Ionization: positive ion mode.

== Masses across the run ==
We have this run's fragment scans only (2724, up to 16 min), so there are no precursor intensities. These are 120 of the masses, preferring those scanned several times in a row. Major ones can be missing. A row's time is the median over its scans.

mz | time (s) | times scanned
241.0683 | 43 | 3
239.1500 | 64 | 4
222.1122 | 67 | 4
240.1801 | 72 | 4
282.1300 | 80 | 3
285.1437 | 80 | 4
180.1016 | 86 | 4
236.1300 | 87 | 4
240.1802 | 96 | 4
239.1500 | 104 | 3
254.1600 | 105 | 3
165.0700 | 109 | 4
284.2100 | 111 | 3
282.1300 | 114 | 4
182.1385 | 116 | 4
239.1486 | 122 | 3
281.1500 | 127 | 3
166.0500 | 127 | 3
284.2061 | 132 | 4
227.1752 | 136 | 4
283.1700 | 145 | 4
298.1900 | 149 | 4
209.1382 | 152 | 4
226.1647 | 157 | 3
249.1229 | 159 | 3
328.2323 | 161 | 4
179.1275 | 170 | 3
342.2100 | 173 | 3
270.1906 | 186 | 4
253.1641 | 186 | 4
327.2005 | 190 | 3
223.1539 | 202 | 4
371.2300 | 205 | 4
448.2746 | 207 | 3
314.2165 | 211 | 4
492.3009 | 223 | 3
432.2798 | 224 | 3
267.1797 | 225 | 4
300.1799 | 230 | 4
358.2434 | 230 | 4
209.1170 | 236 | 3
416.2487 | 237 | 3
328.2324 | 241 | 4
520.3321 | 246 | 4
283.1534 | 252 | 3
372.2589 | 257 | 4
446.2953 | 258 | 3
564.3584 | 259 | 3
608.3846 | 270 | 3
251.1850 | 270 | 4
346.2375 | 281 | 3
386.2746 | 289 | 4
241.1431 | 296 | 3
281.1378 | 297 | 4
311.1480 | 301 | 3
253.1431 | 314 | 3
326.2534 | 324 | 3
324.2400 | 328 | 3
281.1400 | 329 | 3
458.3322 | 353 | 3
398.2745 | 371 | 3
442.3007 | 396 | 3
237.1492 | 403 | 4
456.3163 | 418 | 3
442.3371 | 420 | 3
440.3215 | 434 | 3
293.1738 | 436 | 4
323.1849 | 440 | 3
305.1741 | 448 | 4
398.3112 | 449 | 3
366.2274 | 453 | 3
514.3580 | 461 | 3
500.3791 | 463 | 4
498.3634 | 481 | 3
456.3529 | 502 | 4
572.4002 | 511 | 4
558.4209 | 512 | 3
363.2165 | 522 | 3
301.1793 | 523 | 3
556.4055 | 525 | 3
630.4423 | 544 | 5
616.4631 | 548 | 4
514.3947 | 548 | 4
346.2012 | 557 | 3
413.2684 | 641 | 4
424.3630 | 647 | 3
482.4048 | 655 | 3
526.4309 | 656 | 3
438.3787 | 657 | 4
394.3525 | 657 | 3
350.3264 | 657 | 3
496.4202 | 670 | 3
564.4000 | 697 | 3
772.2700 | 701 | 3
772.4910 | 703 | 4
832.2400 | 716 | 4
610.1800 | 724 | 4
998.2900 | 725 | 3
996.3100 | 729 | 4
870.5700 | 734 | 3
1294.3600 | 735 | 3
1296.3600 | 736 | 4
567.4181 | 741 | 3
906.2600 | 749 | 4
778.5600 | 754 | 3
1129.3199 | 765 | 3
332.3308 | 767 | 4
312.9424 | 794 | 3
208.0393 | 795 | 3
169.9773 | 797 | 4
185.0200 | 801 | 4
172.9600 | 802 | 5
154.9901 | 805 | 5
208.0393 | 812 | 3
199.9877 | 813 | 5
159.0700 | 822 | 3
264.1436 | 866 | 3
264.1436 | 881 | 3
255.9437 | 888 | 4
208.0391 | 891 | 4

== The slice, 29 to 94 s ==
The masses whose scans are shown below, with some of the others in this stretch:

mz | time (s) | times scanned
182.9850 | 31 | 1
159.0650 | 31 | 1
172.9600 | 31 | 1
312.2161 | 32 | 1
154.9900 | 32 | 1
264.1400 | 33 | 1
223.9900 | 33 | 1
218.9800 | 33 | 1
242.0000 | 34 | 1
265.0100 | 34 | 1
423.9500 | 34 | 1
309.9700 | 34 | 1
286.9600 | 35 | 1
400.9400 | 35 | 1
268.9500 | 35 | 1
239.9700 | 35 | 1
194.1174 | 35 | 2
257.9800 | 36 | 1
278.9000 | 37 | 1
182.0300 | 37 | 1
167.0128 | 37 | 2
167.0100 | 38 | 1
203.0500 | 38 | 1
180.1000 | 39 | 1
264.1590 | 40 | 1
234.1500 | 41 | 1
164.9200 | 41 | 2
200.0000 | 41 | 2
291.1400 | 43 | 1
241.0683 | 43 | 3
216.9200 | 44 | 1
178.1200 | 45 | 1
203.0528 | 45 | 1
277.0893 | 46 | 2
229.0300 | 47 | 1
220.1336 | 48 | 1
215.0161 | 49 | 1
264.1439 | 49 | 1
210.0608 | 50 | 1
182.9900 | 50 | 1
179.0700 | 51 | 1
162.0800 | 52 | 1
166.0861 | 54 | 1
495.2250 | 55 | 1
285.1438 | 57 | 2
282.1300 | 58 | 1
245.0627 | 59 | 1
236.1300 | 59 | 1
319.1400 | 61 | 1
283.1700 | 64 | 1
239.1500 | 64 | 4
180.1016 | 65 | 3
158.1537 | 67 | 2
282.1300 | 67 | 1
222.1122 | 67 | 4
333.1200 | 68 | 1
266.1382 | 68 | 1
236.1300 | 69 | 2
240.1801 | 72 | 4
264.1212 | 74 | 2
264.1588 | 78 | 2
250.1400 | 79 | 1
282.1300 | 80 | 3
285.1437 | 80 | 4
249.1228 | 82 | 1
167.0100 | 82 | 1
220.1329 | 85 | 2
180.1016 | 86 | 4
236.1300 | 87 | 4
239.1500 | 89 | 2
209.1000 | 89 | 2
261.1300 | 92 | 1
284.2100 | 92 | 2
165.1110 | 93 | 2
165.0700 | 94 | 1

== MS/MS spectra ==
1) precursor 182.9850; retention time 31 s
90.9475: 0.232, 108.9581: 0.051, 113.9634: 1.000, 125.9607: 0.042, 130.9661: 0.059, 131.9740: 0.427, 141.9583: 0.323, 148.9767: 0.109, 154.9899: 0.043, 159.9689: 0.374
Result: Reads as inorganic or metal-containing ion. Estimated probability 0.80.

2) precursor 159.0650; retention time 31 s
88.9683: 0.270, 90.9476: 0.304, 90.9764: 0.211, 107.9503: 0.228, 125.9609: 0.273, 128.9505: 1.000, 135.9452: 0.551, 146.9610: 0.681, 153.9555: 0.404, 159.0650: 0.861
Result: Composition C7H11O4+; not identified further. Possibly formed in the source. Some main peaks are unassigned, so the spectrum may be mixed.

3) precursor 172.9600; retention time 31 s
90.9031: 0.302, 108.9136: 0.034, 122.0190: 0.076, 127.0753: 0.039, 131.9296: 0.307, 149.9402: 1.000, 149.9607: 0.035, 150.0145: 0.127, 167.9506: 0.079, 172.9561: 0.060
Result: Reads as inorganic or metal-containing ion. Estimated probability 0.80.

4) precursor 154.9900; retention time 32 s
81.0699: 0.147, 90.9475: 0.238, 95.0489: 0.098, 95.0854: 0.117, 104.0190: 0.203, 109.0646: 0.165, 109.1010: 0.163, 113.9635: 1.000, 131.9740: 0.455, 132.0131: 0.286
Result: Probably not a sample metabolite as such: iron adduct ion, FeC4H7N2O+. Estimated probability 0.92.

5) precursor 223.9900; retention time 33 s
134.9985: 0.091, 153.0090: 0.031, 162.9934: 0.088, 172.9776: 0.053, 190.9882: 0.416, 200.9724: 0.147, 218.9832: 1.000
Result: Reads as metal adduct ion. Estimated probability 0.58.

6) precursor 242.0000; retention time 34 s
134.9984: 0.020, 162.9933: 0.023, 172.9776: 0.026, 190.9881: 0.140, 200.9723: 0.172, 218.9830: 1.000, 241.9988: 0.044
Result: Reads as inorganic or metal-containing ion. Estimated probability 0.80.

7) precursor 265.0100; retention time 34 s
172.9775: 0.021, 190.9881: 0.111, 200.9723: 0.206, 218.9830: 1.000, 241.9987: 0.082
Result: Reads as inorganic or metal-containing ion. Estimated probability 0.80.

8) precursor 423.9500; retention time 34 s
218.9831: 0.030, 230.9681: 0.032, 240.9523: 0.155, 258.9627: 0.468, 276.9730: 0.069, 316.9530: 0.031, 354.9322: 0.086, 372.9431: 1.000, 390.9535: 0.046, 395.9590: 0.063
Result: Reads as inorganic or metal-containing ion. Estimated probability 0.80.

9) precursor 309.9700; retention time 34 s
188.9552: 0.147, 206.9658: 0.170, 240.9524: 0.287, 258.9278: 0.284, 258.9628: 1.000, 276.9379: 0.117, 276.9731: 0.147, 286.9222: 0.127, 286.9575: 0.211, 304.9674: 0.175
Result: Reads as inorganic or metal-containing ion. Estimated probability 0.80.

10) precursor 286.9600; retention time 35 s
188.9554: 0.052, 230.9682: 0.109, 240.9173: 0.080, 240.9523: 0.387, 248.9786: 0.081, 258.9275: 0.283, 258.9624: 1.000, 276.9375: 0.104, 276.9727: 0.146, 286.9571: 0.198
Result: Reads as inorganic or metal-containing ion. Estimated probability 0.80.

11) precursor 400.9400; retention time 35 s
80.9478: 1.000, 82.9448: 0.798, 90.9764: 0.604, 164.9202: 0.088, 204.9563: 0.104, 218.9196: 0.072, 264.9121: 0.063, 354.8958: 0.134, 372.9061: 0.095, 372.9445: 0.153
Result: Reads as inorganic or metal-containing ion. Estimated probability 0.80.

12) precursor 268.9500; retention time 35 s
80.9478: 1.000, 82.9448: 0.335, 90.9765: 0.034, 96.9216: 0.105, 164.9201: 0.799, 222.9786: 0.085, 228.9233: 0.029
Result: Reads as inorganic or metal-containing ion. Estimated probability 0.80.

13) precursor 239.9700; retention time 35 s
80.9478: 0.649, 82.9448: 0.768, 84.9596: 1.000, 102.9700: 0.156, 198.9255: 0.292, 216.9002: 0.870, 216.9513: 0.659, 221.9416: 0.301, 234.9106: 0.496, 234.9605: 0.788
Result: Reads as inorganic or metal-containing ion. Estimated probability 0.80.

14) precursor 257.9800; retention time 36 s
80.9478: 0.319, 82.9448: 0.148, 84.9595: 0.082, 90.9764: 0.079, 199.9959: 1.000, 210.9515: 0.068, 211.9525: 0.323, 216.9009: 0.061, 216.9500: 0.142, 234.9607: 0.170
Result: Reads as inorganic or metal-containing ion. Estimated probability 0.80.

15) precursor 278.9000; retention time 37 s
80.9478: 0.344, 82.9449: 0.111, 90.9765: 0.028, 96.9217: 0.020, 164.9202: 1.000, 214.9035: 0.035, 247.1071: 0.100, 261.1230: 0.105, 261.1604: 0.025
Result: Reads as inorganic or metal-containing ion. Estimated probability 0.80.

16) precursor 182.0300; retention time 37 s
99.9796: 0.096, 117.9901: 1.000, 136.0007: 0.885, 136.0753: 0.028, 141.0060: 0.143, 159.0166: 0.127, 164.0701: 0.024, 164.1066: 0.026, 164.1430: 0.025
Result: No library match. Tentative formulas, best first: C5H12NO2S2+, score 0.25.

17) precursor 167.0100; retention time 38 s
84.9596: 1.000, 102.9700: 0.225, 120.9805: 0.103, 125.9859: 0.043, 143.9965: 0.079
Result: Probably not a sample metabolite as such: calcium adduct ion, CaC3H8N2O2Na+. Estimated probability 0.86.

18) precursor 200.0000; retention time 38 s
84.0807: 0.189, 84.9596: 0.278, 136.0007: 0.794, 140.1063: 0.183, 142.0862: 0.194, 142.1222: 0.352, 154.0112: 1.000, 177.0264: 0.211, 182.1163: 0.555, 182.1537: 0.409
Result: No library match. No formula scored well.

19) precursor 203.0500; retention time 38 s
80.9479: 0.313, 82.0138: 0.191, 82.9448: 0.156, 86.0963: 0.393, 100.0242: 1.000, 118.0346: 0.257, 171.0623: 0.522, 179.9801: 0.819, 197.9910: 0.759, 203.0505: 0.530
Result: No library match. No formula scored well.

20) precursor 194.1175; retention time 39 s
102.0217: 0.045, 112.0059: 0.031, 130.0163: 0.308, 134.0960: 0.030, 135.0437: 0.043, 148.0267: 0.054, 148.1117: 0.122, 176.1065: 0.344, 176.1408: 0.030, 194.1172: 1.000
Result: Tentative composition C11H16NO2+. Estimated probability 0.88.
Peak assignments: 134.0960 = C9H12N+ loss of C2H4O2; 135.0437 = C8H7O2+ loss of C3H9N; 148.1117 = C10H14N+ loss of CH2O2; 176.1065 = C11H14NO+ loss of H2O; 194.1172 = precursor

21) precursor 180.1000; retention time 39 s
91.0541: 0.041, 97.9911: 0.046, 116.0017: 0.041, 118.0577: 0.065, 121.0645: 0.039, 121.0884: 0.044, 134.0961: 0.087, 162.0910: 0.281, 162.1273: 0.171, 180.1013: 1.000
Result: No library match. No formula scored well. Low-mass fragments fit 134.0961 C9H12N+, 121.0645 C8H9O+, 91.0541 C7H7+.

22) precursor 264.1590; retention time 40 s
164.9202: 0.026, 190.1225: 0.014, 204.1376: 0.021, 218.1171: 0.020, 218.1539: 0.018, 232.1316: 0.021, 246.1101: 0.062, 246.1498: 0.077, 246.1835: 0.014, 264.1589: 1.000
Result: Tentative composition C15H22NO3+.

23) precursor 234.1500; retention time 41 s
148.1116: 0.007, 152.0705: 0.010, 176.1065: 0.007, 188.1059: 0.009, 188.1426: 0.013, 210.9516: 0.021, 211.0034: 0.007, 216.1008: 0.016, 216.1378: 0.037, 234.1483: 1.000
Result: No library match. No formula scored well. Low-mass fragments fit 152.0705 C8H10NO2+, 148.1116 C10H14N+.

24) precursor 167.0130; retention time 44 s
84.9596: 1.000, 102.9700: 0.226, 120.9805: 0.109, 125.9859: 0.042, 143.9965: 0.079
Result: Reads as inorganic or metal-containing ion. Estimated probability 0.80.

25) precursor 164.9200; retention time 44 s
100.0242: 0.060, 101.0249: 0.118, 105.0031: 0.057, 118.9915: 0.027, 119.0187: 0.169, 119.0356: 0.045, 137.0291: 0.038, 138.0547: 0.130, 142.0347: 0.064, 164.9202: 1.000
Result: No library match. No formula scored well.

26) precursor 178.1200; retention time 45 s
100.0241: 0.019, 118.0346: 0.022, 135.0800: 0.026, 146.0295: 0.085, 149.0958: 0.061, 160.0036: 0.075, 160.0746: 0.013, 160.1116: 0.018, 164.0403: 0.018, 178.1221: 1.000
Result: Likely formula C11H15NO ([M+H]+, ion C11H16NO+).

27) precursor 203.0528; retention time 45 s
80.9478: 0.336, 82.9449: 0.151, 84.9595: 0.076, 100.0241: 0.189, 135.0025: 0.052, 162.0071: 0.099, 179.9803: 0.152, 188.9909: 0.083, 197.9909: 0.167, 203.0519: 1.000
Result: Tentative composition C6H12NaO6+.

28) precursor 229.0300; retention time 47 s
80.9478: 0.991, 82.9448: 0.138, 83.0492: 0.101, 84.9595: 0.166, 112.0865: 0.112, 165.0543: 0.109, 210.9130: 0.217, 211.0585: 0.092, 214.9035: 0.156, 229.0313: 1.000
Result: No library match. No formula scored well.

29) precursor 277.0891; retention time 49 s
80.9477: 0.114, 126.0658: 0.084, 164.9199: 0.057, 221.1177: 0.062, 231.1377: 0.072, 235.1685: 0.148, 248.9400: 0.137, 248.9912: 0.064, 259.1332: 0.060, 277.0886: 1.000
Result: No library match. No formula scored well. Low-mass fragments fit 126.0658 C5H8N3O+.

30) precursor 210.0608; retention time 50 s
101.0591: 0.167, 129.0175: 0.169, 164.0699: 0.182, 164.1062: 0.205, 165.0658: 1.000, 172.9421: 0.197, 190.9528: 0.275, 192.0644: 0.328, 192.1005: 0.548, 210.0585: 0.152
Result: Tentative composition C6H12NO7+. This spectrum alone may not be enough to confirm it.

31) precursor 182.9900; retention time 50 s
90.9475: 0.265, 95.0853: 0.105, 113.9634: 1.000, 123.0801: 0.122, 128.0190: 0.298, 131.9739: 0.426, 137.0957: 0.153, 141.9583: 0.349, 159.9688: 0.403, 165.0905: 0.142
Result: Reads as inorganic or metal-containing ion. Estimated probability 0.80.

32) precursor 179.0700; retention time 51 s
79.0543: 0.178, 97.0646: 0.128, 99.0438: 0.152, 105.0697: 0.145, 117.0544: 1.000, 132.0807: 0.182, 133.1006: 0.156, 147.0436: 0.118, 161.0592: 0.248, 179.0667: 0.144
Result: Composition C10H11O3+; not identified further.

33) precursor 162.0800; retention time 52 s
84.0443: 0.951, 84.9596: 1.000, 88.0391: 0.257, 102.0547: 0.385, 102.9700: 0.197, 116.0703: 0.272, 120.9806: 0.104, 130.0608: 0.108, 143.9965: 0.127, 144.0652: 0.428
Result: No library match. No formula scored well.

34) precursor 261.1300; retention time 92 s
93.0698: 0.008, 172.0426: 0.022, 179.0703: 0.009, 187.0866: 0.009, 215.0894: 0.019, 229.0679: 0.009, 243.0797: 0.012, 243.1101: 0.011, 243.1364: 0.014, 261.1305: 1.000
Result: Tentative composition C10H22NaO6+. Another ion of the same compound would help confirm this.

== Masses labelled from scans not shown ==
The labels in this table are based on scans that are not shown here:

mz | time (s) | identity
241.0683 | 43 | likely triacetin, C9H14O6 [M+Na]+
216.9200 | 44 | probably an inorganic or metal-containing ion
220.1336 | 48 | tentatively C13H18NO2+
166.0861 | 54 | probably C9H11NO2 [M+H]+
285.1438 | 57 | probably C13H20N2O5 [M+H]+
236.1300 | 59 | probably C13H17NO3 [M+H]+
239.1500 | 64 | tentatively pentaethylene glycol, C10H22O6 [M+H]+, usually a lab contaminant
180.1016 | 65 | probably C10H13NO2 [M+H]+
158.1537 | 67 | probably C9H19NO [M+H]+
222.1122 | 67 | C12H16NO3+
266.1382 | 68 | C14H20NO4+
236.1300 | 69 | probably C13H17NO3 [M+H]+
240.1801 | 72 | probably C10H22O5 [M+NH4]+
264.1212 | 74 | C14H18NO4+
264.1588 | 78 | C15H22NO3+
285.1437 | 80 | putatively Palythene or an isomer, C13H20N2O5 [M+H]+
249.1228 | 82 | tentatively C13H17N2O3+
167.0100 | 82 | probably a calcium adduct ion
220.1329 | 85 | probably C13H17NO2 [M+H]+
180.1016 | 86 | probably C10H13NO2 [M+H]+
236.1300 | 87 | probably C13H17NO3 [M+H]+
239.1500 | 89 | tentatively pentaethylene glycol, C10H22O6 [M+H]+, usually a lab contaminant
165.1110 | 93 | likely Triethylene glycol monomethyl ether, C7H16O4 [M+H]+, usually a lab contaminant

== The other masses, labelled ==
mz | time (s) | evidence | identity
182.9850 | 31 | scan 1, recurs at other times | probably an inorganic or metal-containing ion (perhaps background, or a peak's tail)
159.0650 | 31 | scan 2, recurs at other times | probably C7H11O4+ (the spectrum may be mixed) (perhaps background, or a peak's tail)
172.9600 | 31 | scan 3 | probably an inorganic or metal-containing ion
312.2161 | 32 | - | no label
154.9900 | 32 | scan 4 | probably an iron adduct ion
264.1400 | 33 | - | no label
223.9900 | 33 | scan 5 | probably a metal adduct ion
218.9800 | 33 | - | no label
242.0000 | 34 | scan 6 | probably an inorganic or metal-containing ion
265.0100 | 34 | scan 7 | probably an inorganic or metal-containing ion
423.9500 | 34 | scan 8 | probably an inorganic or metal-containing ion
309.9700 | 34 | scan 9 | probably an inorganic or metal-containing ion
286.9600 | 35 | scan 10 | probably an inorganic or metal-containing ion
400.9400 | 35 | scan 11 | probably an inorganic or metal-containing ion
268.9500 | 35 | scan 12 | probably an inorganic or metal-containing ion
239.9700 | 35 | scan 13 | probably an inorganic or metal-containing ion
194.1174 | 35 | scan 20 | tentatively C11H16NO2+
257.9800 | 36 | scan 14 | probably an inorganic or metal-containing ion
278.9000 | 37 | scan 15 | probably an inorganic or metal-containing ion
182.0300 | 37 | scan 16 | no label
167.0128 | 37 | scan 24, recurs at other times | probably an inorganic or metal-containing ion (perhaps background, or a peak's tail)
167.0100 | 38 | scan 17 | probably a calcium adduct ion
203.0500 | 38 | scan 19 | no label
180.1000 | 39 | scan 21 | no label
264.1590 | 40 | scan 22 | tentatively C15H22NO3+
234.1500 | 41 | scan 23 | no label
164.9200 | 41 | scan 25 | no label
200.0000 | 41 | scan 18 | no label
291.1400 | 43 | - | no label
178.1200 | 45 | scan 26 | probably C11H15NO [M+H]+
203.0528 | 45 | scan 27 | tentatively C6H12NaO6+
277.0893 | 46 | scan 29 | no label
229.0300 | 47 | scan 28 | no label
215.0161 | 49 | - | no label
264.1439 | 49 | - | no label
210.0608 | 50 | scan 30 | tentatively C6H12NO7+
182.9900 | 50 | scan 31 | probably an inorganic or metal-containing ion
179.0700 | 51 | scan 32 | probably C10H11O3+
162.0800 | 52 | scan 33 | no label
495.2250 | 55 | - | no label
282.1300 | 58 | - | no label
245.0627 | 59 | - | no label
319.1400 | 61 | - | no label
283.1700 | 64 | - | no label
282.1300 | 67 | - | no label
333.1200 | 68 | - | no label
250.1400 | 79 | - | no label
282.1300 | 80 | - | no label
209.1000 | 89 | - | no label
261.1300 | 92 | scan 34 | tentatively C10H22NaO6+
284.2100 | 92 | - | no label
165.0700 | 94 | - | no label